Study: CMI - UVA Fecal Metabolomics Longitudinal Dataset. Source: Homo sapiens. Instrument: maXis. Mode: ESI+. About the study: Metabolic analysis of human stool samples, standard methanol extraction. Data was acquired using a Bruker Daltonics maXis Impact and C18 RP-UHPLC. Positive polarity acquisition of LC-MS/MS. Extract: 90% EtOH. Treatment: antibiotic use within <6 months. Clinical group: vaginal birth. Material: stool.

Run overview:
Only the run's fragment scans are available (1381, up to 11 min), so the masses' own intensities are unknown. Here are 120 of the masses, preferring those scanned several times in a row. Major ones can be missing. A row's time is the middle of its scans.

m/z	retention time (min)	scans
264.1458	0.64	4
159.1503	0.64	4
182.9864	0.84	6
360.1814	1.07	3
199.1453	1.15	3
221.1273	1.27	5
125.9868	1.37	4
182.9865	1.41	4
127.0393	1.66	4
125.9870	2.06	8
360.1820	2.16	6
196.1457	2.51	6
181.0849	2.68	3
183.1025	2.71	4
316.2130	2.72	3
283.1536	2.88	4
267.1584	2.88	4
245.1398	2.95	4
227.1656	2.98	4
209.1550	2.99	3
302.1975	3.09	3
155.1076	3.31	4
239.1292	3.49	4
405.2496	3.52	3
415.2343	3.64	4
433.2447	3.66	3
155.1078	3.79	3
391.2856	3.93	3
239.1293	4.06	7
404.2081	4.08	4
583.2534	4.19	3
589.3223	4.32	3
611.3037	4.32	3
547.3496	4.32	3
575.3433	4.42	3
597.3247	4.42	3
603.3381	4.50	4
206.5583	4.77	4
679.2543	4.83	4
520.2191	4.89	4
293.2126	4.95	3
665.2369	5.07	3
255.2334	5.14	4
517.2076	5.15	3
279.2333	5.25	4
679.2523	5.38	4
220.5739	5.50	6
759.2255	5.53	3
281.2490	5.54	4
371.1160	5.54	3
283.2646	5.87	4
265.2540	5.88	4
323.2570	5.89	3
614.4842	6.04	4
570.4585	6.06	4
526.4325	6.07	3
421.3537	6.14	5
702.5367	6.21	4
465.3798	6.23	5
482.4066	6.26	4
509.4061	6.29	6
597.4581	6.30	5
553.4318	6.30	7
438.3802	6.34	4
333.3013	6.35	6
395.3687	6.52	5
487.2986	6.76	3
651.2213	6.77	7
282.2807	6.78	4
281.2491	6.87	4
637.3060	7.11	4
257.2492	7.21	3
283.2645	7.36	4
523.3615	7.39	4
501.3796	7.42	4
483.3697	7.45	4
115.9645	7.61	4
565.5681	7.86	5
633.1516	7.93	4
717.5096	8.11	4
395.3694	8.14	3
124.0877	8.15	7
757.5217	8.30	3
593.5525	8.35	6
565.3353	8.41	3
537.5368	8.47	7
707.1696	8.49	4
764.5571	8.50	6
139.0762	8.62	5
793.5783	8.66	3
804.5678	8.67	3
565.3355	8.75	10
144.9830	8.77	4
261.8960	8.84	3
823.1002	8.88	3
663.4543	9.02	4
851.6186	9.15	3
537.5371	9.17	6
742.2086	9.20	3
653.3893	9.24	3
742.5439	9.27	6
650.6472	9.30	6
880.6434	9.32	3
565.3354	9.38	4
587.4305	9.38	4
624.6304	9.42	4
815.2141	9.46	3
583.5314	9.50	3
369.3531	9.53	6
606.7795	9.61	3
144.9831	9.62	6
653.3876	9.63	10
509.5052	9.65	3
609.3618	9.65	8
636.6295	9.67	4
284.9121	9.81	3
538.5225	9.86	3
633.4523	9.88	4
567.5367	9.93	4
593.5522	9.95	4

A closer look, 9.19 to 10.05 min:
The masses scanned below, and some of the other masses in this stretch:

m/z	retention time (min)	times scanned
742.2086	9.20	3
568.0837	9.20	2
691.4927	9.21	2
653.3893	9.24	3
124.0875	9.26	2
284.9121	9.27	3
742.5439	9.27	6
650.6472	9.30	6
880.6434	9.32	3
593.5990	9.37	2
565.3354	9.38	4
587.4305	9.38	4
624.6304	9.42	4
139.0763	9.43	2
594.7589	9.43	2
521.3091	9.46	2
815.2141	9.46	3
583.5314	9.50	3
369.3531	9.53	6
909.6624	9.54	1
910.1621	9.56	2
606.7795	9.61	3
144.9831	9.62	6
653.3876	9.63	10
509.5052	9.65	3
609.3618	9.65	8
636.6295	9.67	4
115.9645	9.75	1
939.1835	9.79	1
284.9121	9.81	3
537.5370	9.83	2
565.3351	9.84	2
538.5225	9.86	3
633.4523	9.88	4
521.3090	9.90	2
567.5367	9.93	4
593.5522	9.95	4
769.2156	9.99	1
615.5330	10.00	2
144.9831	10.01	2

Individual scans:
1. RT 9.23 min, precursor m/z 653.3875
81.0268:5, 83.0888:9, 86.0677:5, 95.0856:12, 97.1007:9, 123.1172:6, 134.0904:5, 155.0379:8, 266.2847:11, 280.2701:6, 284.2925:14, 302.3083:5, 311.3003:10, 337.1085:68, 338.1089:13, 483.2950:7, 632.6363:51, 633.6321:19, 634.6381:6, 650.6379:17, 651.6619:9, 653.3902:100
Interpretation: Fragments with one fitting formula: 123.1172 C9H15+, 97.1007 C7H13+, 95.0856 C7H11+.

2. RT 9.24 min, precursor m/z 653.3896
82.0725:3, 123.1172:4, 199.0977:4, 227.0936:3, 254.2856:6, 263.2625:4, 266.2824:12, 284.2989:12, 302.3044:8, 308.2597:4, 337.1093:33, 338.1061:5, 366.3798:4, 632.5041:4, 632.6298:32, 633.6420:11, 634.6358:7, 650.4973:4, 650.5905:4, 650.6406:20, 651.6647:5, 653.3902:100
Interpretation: Fragments with one fitting formula: 123.1172 C9H15+.

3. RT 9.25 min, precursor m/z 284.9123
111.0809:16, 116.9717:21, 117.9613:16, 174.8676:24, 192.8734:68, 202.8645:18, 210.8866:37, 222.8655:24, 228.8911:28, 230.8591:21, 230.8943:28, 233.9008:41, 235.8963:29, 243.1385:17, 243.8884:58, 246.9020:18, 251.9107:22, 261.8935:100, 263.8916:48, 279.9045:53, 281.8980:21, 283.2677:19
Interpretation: Reads as inorganic or metal-containing ion. A better scan would help confirm this. Confidence 0.78.

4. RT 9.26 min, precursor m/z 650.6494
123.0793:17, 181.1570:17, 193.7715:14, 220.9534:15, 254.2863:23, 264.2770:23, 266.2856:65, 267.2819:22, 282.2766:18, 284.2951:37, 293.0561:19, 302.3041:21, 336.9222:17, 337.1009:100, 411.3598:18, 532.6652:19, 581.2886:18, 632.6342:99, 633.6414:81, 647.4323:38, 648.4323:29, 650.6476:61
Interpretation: Ion formula C42H84NO3+; adduct and structure open.

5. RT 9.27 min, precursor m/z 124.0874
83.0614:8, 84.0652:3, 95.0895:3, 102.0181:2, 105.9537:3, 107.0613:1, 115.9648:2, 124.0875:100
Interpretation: Ion formula C6H10N3+; adduct and structure open.

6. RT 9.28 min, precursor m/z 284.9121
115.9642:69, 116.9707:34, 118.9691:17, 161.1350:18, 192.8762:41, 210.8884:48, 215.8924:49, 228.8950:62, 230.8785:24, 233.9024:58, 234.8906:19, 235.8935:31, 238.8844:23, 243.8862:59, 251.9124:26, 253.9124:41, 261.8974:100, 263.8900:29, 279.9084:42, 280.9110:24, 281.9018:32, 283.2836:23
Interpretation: Reads as inorganic or metal-containing ion. A better scan would help confirm this. Confidence 0.78.

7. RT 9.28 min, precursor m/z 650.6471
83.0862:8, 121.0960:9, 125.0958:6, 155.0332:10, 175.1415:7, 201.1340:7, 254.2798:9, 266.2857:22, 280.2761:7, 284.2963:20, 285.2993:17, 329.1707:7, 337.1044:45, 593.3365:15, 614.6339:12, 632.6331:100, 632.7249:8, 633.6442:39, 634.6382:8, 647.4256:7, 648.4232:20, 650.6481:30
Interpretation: Likely the lipid Cer 42:1;O2 (C42H83NO3, [M+H]+). Confidence 0.75.
Annotated peaks: 650.6481: C42H84NO3+ precursor; 632.6331: C42H82NO2+ (loss of H2O); 284.2963: C18H38NO+; 266.2857: C18H36N+; 125.0958: C8H13O+; 83.0862: C6H11+

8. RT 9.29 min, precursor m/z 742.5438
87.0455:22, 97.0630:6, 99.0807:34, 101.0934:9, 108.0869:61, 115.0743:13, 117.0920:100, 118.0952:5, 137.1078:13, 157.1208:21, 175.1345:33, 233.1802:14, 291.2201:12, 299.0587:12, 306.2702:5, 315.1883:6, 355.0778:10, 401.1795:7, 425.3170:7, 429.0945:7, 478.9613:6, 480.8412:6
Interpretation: Fragments with one fitting formula: 137.1078 C8H13N2+, 117.0920 C6H13O2+, 87.0455 C4H7O2+.

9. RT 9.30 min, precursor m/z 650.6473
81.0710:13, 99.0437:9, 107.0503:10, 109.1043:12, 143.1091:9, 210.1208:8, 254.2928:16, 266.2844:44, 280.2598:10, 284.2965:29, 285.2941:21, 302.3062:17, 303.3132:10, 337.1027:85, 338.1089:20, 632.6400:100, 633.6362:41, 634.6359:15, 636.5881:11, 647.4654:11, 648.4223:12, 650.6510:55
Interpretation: Likely formula C42H83NO3 ([M+H]+, ion C42H84NO3+).

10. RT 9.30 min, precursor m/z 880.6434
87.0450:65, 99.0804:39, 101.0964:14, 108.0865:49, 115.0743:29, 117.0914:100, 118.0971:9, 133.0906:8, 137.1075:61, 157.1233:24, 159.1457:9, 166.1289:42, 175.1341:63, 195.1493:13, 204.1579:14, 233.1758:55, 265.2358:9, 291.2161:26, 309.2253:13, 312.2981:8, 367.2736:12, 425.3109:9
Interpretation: Fragments with one fitting formula: 137.1075 C8H13N2+, 87.0450 C4H7O2+.

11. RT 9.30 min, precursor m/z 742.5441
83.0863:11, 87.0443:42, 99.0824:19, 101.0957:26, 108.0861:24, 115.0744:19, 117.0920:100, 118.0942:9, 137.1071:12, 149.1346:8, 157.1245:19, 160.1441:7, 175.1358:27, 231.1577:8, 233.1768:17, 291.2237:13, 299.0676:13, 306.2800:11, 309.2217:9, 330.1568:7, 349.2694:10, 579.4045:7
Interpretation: Fragments with one fitting formula: 160.1441 C7H18N3O+, 117.0920 C6H13O2+, 87.0443 C4H7O2+, 83.0863 C6H11+.

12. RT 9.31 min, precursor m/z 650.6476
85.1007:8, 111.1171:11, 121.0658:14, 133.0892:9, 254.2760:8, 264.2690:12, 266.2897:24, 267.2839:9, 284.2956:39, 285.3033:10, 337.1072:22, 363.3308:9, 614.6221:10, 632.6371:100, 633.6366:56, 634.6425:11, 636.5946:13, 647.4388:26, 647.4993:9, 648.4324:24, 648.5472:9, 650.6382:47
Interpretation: Likely formula C42H83NO3 ([M+H]+, ion C42H84NO3+). Confidence 0.87. Class: Sphingolipids.
Annotated peaks: 632.6371: C42H82NO2+ (loss of H2O); 614.6221: C42H80NO+ (loss of 2 H2O); 284.2956: C18H38NO+; 264.2690: C18H34N+; 121.0658: C8H9O+; 111.1171: C8H15+; 85.1007: C6H13+

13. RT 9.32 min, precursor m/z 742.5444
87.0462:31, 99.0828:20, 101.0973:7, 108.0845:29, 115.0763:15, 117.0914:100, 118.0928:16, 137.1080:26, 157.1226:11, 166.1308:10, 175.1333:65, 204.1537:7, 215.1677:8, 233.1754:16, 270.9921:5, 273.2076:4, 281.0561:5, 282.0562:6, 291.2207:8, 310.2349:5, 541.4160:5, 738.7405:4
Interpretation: Fragments with one fitting formula: 137.1080 C8H13N2+, 115.0763 C6H11O2+, 101.0973 C6H13O+.

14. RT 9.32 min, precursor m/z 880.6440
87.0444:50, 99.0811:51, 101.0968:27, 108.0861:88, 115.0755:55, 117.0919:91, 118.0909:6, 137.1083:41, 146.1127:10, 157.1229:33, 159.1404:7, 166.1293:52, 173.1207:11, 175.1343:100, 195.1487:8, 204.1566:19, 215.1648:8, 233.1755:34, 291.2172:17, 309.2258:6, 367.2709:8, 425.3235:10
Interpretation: Fragments with one fitting formula: 137.1083 C8H13N2+, 87.0444 C4H7O2+.

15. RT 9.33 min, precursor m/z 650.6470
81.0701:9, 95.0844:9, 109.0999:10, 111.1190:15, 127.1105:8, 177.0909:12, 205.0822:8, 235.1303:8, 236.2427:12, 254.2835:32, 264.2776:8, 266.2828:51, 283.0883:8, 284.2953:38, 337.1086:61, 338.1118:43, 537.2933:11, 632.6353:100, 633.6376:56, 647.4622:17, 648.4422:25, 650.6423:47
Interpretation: Likely formula C42H83NO3 ([M+H]+, ion C42H84NO3+).

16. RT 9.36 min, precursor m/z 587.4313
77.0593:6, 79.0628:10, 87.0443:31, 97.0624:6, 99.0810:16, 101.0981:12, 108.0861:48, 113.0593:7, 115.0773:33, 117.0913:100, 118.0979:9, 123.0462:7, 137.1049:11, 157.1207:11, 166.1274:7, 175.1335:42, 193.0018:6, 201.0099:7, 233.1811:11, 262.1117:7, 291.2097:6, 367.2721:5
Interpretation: Fragments with one fitting formula: 118.0979 C4H12N3O+, 87.0443 C4H7O2+, 77.0593 C3H9O2+.

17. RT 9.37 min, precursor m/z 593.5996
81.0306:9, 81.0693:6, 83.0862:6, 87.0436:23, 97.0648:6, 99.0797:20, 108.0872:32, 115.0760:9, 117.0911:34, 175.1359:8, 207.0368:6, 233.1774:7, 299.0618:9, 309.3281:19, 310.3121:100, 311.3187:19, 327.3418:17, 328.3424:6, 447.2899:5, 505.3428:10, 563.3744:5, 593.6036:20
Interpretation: Best ion formula, uncertain: C38H77N2O2+. A better scan would help confirm this. Confidence 0.67.
Ranked candidates for C38H76N2O2 [M+H]+: CCCCCCCCCCCCCCCCCC(=O)NCCNC(=O)CCCCCCCCCCCCCCCCC: 0.27; CC(C)CCCCCCCCCCCCCCC(=O)NCCNC(=O)CCCCCCCCCCCCCCC(C)C: 0.05; none of these: 0.68
Annotated peaks: 593.6036: C38H77N2O2+ precursor; 310.3121: C20H40NO+; 309.3281: C20H41N2+; 117.0911: C6H13O2+; 115.0760: C6H11O2+; 99.0797: C6H11O+; 97.0648: C6H9O+; 87.0436: C4H7O2+; 83.0862: C6H11+; 81.0693: C6H9+

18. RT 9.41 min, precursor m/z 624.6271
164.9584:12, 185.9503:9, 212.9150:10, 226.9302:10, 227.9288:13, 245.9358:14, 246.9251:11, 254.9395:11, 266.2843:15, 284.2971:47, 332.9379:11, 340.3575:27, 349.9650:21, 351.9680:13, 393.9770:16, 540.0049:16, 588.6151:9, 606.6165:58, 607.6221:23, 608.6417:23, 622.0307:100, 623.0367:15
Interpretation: Losses from the precursor: H2O to 606.6165.

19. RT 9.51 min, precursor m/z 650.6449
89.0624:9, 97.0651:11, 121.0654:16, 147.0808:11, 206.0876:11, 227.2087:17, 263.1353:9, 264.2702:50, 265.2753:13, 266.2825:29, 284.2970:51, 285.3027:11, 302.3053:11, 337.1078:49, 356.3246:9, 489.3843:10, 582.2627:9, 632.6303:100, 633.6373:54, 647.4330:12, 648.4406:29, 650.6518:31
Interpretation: Ion formula C42H84NO3+; adduct and structure open. A better scan would help confirm this.

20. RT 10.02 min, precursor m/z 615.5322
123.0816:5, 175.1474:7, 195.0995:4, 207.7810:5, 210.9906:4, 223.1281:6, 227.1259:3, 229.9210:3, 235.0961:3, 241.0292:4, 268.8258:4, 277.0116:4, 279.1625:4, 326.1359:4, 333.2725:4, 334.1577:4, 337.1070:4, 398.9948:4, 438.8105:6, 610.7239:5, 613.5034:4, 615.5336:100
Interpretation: Best ion formula, uncertain: C38H72NaO4+. Another ion of the same compound would help confirm this.

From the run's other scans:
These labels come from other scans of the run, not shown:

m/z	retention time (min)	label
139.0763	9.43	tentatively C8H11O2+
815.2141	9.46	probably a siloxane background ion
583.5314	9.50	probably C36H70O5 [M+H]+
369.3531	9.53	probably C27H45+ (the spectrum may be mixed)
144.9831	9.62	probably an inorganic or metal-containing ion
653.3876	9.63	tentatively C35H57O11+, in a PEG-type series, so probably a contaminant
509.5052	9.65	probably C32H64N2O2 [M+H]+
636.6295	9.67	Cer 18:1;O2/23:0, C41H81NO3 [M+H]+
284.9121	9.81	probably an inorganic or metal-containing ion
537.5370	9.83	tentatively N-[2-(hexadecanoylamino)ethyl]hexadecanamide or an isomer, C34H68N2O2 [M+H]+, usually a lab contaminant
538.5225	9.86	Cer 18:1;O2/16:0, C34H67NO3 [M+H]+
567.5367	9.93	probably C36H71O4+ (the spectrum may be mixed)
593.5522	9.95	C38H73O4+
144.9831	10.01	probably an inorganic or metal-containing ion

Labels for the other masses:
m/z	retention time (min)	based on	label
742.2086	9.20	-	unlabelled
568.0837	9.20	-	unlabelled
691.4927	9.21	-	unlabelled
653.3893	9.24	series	likely a PEG-type polymer or detergent, one of a series 44.026 Da apart in neutral mass
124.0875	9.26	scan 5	probably C6H10N3+
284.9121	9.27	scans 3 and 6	probably an inorganic or metal-containing ion
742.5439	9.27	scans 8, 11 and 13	unlabelled
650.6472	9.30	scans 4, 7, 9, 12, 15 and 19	likely Cer 42:1;O2, C42H83NO3 [M+H]+
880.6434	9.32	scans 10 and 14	unlabelled
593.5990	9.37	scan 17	tentatively C38H77N2O2+
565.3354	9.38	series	likely a PEG-type polymer or detergent, one of a series 44.026 Da apart in neutral mass
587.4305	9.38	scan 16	unlabelled
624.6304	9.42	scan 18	unlabelled
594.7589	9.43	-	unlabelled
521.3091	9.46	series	likely a PEG-type polymer or detergent, one of a series 44.026 Da apart in neutral mass
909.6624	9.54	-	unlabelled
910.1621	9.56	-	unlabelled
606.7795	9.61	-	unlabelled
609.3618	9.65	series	likely a PEG-type polymer or detergent, one of a series 44.026 Da apart in neutral mass
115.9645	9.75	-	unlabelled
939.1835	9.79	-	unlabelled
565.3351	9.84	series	likely a PEG-type polymer or detergent, one of a series 44.026 Da apart in neutral mass
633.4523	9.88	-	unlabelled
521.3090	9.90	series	likely a PEG-type polymer or detergent, one of a series 44.026 Da apart in neutral mass
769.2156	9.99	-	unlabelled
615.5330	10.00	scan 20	tentatively C38H72NaO4+